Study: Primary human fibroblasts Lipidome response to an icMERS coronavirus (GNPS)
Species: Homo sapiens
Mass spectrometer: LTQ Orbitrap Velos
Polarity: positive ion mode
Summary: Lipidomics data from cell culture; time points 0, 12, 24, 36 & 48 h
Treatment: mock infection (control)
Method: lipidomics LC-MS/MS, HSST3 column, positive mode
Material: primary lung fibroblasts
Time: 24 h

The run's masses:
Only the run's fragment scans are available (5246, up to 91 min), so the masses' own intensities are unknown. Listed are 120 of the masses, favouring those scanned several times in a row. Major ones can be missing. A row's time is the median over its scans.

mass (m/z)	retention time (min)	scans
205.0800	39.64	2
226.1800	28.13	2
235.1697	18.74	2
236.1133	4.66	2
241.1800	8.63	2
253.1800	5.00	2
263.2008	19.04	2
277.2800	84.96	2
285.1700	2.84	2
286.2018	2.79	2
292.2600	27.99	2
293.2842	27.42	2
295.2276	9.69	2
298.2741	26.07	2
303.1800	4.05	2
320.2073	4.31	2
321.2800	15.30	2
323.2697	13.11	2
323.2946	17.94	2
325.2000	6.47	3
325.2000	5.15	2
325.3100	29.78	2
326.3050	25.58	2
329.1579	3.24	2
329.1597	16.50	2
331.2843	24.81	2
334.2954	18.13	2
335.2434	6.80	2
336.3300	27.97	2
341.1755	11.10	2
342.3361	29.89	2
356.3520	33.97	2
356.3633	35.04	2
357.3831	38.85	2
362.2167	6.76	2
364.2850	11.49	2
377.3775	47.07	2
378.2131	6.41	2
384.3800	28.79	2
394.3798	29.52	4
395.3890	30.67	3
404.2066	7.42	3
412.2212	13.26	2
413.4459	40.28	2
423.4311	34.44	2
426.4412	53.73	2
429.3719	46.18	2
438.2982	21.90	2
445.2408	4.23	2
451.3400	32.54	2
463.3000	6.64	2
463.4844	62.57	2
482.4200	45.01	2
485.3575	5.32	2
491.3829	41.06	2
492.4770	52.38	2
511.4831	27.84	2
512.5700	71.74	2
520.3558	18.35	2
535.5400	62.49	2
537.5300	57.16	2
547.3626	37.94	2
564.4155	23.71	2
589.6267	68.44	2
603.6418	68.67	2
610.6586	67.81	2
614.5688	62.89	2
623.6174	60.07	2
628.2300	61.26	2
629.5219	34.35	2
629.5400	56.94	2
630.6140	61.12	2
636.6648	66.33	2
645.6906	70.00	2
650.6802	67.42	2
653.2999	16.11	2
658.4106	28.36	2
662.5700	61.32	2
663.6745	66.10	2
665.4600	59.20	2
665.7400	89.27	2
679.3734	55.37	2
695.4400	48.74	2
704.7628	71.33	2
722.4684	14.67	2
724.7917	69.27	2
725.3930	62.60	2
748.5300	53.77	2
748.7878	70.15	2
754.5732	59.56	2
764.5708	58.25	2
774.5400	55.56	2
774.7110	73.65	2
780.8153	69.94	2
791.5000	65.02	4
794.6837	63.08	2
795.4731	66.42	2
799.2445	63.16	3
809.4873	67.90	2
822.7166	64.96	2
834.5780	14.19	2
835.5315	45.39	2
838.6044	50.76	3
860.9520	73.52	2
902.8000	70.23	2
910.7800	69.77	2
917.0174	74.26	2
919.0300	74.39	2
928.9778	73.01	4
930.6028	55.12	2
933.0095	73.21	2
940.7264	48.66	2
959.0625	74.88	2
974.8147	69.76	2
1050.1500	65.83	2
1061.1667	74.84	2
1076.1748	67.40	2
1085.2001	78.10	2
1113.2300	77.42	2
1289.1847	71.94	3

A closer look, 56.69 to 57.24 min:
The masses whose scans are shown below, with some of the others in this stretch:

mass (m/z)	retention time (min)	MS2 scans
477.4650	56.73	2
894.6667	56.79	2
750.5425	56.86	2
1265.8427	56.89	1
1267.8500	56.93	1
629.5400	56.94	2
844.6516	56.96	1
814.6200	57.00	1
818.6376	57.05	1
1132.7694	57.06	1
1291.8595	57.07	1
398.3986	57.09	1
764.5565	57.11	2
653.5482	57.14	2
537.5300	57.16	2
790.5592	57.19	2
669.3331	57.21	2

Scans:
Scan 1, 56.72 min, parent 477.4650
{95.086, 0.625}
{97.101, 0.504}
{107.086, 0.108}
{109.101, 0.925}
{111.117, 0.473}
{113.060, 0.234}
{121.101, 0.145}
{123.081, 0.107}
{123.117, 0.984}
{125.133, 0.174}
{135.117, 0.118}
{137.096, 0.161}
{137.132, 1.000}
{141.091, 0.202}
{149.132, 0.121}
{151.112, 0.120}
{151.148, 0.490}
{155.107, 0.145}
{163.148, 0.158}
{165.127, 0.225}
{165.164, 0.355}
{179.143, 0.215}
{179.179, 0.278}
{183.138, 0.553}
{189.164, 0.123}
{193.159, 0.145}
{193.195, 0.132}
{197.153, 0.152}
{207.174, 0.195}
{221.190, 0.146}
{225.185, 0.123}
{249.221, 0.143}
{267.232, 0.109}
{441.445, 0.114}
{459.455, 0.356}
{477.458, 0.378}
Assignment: C32H61O2+; most likely C32H60O2 as [M+H]+. No structure assigned.
Assigned peaks: 95.086 = C7H11+; 97.101 = C7H13+; 107.086 = C8H11+; 109.101 = C8H13+; 111.117 = C8H15+; 113.060 = C6H9O2+; 121.101 = C9H13+; 123.081 = C8H11O+; 123.117 = C9H15+; 125.133 = C9H17+; 135.117 = C10H15+; 137.096 = C9H13O+; 137.132 = C10H17+; 141.091 = C8H13O2+; 149.132 = C11H17+; 151.112 = C10H15O+; 151.148 = C11H19+; 155.107 = C9H15O2+; 163.148 = C12H19+; 165.127 = C11H17O+; 165.164 = C12H21+; 179.143 = C12H19O+; 179.179 = C13H23+; 183.138 = C11H19O2+; 189.164 = C14H21+; 193.159 = C13H21O+; 193.195 = C14H25+; 197.153 = C12H21O2+; 207.174 = C14H23O+; 221.190 = C15H25O+; 225.185 = C14H25O2+; 249.221 = C17H29O+; 267.232 = C17H31O2+; 441.445 = C32H57+; 459.455 = C32H59O+

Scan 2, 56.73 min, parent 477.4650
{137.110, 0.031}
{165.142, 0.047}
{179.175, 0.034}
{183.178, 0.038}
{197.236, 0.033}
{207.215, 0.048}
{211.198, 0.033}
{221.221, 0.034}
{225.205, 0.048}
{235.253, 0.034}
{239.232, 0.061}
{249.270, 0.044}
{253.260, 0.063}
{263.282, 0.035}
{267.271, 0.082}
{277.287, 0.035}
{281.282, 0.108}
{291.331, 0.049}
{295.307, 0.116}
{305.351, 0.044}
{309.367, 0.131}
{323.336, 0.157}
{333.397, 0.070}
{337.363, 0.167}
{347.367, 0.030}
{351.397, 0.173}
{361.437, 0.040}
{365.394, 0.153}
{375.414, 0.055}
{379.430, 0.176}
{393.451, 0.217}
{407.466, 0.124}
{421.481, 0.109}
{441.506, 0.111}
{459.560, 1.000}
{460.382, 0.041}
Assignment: The ion is C32H61O2+. This scan alone may not settle the call. Much of the strong signal is not assigned to this ion.

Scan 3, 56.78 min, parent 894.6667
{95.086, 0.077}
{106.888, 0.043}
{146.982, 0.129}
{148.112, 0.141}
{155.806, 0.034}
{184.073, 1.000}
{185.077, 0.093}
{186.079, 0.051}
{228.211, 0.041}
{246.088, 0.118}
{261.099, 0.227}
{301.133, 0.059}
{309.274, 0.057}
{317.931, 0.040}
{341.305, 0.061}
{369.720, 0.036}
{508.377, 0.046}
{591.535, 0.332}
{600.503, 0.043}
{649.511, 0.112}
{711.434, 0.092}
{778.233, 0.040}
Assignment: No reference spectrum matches. No formula scored well. Low-mass fragments fit 148.112 C10H14N+, 95.086 C7H11+.

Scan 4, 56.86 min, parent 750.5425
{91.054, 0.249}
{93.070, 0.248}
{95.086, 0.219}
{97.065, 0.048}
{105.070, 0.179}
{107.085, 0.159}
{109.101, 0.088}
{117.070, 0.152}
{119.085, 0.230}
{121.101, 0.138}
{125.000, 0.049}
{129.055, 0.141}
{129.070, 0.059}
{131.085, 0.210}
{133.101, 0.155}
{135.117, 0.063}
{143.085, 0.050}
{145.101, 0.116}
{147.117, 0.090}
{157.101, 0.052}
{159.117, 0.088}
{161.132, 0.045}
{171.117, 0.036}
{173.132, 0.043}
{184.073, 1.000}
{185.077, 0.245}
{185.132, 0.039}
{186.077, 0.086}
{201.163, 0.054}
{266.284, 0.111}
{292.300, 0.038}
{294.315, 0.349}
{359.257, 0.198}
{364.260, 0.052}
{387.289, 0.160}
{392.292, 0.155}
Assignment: The ion is C43H77NO7P+. Class: Glycerophospholipids.
Assigned peaks: 91.054 = C7H7+; 93.070 = C7H9+; 95.086 = C7H11+; 97.065 = C6H9O+; 105.070 = C8H9+; 107.085 = C8H11+; 109.101 = C8H13+; 117.070 = C9H9+; 119.085 = C9H11+; 121.101 = C9H13+; 125.000 = C2H6O4P+; 129.055 = C6H9O3+; 129.070 = C10H9+; 131.085 = C10H11+; 133.101 = C10H13+; 135.117 = C10H15+; 143.085 = C11H11+; 145.101 = C11H13+; 147.117 = C11H15+; 157.101 = C12H13+; 159.117 = C12H15+; 161.132 = C12H17+; 173.132 = C13H17+; 184.073 = C5H15NO4P+; 201.163 = C15H21+; 266.284 = C18H36N+; 294.315 = C20H40N+; 359.257 = C23H35O3+; 387.289 = C25H39O3+

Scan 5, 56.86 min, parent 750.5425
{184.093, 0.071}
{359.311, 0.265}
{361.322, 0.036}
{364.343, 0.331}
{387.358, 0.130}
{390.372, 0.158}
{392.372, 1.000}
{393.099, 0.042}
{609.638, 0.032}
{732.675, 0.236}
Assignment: Tentative composition C43H77NO7P+. This scan alone may not settle the call. Much of the strong signal is not assigned to this ion.

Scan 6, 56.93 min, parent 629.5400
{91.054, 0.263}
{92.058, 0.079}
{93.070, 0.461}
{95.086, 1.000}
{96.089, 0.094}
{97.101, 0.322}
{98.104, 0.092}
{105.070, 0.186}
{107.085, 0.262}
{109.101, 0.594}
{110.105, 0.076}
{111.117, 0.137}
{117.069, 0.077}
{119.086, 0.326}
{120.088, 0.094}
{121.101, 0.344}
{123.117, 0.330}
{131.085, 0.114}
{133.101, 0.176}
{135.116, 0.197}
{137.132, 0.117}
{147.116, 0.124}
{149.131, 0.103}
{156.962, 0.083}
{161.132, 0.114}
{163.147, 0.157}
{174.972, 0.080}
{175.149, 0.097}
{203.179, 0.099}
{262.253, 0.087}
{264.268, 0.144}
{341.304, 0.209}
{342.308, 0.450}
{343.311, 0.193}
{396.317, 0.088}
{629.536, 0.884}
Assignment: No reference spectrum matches. No formula scored well. Low-mass fragments fit 161.132 C12H17+, 137.132 C10H17+, 133.101 C10H13+, 131.085 C10H11+, 123.117 C9H15+, 121.101 C9H13+, 119.086 C9H11+, 111.117 C8H15+, 109.101 C8H13+, 107.085 C8H11+, 105.070 C8H9+, 97.101 C7H13+, 95.086 C7H11+, 93.070 C7H9+, 91.054 C7H7+.

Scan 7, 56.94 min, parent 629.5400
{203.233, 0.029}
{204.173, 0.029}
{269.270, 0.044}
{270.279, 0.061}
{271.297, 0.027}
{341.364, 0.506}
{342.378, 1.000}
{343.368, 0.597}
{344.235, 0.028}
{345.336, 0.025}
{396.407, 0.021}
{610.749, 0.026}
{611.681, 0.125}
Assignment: Tentative composition C41H71O4+. The selected precursor is its M+2 isotope peak.

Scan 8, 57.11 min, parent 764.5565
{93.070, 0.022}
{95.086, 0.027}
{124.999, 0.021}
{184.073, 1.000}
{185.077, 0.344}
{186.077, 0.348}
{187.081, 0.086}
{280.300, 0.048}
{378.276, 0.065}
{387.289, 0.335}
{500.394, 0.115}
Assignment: ether phosphatidylcholine; PC O-36:6; C44H78NO7P; [M+H]+.
Assigned peaks: 184.073 = C5H15NO4P+; 186.077 = C8H12NO4+; 280.300 = C19H38N+; 387.289 = C25H39O3+

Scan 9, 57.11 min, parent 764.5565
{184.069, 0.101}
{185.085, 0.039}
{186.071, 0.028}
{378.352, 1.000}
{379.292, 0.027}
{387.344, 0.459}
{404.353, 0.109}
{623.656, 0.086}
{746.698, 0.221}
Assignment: The ion is C44H79NO7P+. Class: Glycerophospholipids. This scan alone may not settle the call.
Assigned peaks: 387.344 = C23H47O4+; 404.353 = C26H46NO2+

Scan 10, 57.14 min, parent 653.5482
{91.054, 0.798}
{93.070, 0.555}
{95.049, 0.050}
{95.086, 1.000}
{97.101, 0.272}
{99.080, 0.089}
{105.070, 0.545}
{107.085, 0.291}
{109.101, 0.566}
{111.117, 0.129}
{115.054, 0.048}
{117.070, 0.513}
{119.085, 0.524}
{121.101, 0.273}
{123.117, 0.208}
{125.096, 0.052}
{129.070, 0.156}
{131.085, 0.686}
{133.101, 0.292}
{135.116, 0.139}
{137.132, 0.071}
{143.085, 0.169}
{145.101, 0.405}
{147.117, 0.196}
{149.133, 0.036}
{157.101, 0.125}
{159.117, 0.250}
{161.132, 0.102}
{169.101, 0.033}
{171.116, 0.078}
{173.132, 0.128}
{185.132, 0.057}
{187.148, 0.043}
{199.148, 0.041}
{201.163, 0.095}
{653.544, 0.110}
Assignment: The ion is C43H73O4+. Class: Glycerolipids.
Assigned peaks: 91.054 = C7H7+; 93.070 = C7H9+; 95.049 = C6H7O+; 95.086 = C7H11+; 97.101 = C7H13+; 99.080 = C6H11O+; 105.070 = C8H9+; 107.085 = C8H11+; 109.101 = C8H13+; 111.117 = C8H15+; 115.054 = C9H7+; 117.070 = C9H9+; 119.085 = C9H11+; 121.101 = C9H13+; 123.117 = C9H15+; 125.096 = C8H13O+; 129.070 = C10H9+; 131.085 = C10H11+; 133.101 = C10H13+; 135.116 = C10H15+; 137.132 = C10H17+; 143.085 = C11H11+; 145.101 = C11H13+; 147.117 = C11H15+; 157.101 = C12H13+; 159.117 = C12H15+; 161.132 = C12H17+; 171.116 = C13H15+; 173.132 = C13H17+; 185.132 = C14H17+; 187.148 = C14H19+; 199.148 = C15H19+; 201.163 = C15H21+; 653.544 = precursor

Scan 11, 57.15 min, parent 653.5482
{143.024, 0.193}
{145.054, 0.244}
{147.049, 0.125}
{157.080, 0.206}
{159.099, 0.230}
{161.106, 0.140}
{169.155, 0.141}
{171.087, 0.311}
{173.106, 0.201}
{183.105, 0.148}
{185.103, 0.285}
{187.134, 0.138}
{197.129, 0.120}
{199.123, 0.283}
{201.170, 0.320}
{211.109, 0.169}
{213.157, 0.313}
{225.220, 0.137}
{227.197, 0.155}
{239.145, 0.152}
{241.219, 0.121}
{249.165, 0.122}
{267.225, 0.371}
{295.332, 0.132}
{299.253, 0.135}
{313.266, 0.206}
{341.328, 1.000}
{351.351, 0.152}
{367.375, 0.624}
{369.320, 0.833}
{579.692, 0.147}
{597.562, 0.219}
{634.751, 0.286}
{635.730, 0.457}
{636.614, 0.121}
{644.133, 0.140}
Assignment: The ion is C43H73O4+. This scan alone may not settle the call.

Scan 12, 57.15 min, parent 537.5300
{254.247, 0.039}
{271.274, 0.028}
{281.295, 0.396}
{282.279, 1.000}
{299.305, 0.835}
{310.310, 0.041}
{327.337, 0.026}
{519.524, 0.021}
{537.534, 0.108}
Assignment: C34H69N2O2+; most likely C34H68N2O2 as [M+H]+. No structure assigned. Class: Fatty Acyls.
Assigned peaks: 281.295 = C18H37N2+; 282.279 = C18H36NO+; 299.305 = C18H39N2O+; 310.310 = C20H40NO+; 537.534 = precursor

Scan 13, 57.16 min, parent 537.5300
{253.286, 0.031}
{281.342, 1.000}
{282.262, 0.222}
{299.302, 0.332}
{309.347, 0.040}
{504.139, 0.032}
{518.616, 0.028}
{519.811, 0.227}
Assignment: Tentative composition C34H69N2O2+. This scan alone may not settle the call. Much of the strong signal is not assigned to this ion.

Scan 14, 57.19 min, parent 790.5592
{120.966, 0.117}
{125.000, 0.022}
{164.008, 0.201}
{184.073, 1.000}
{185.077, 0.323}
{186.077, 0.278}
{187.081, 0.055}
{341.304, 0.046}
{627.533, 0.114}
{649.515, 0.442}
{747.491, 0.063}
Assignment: Tentative composition C42H81NO10P+. This scan alone may not settle the call.
Assigned peaks: 184.073 = C5H15NO4P+; 341.304 = C21H41O3+; 627.533 = C41H71O4+; 649.515 = C36H74O7P+

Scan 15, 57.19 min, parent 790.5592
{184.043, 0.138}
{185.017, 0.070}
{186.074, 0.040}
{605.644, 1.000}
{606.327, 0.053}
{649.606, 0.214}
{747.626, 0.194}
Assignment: Tentative composition C42H81NO10P+. This scan alone may not settle the call. Much of the strong signal is not assigned to this ion.

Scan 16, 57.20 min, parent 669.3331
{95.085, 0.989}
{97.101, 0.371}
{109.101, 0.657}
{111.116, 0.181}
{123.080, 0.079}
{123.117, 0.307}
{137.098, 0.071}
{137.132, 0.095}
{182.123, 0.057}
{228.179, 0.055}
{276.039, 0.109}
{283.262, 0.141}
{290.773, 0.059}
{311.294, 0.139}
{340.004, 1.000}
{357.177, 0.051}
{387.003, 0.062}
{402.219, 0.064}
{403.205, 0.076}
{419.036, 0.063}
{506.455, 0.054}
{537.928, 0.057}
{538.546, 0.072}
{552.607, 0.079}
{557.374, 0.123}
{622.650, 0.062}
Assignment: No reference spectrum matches. No formula scored well. Low-mass fragments fit 137.132 C10H17+, 123.117 C9H15+, 111.116 C8H15+, 109.101 C8H13+, 97.101 C7H13+, 95.085 C7H11+.

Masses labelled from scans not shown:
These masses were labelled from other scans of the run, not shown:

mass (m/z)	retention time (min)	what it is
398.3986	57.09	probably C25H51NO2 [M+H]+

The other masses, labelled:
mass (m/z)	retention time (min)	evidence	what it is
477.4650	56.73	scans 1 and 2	probably C32H60O2 [M+H]+
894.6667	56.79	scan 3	unassigned
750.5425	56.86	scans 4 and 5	C43H77NO7P+
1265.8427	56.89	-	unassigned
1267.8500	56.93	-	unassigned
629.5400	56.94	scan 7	perhaps an isotope peak of C41H71O4+
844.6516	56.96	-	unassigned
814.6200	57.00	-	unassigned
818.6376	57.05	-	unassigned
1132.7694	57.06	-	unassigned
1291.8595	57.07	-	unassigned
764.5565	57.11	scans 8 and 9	PC O-36:6, C44H78NO7P [M+H]+
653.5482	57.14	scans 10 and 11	C43H73O4+
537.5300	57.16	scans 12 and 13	probably C34H68N2O2 [M+H]+
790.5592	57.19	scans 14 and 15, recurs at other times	tentatively C42H81NO10P+ (perhaps background, or a peak's tail)
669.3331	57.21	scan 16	unassigned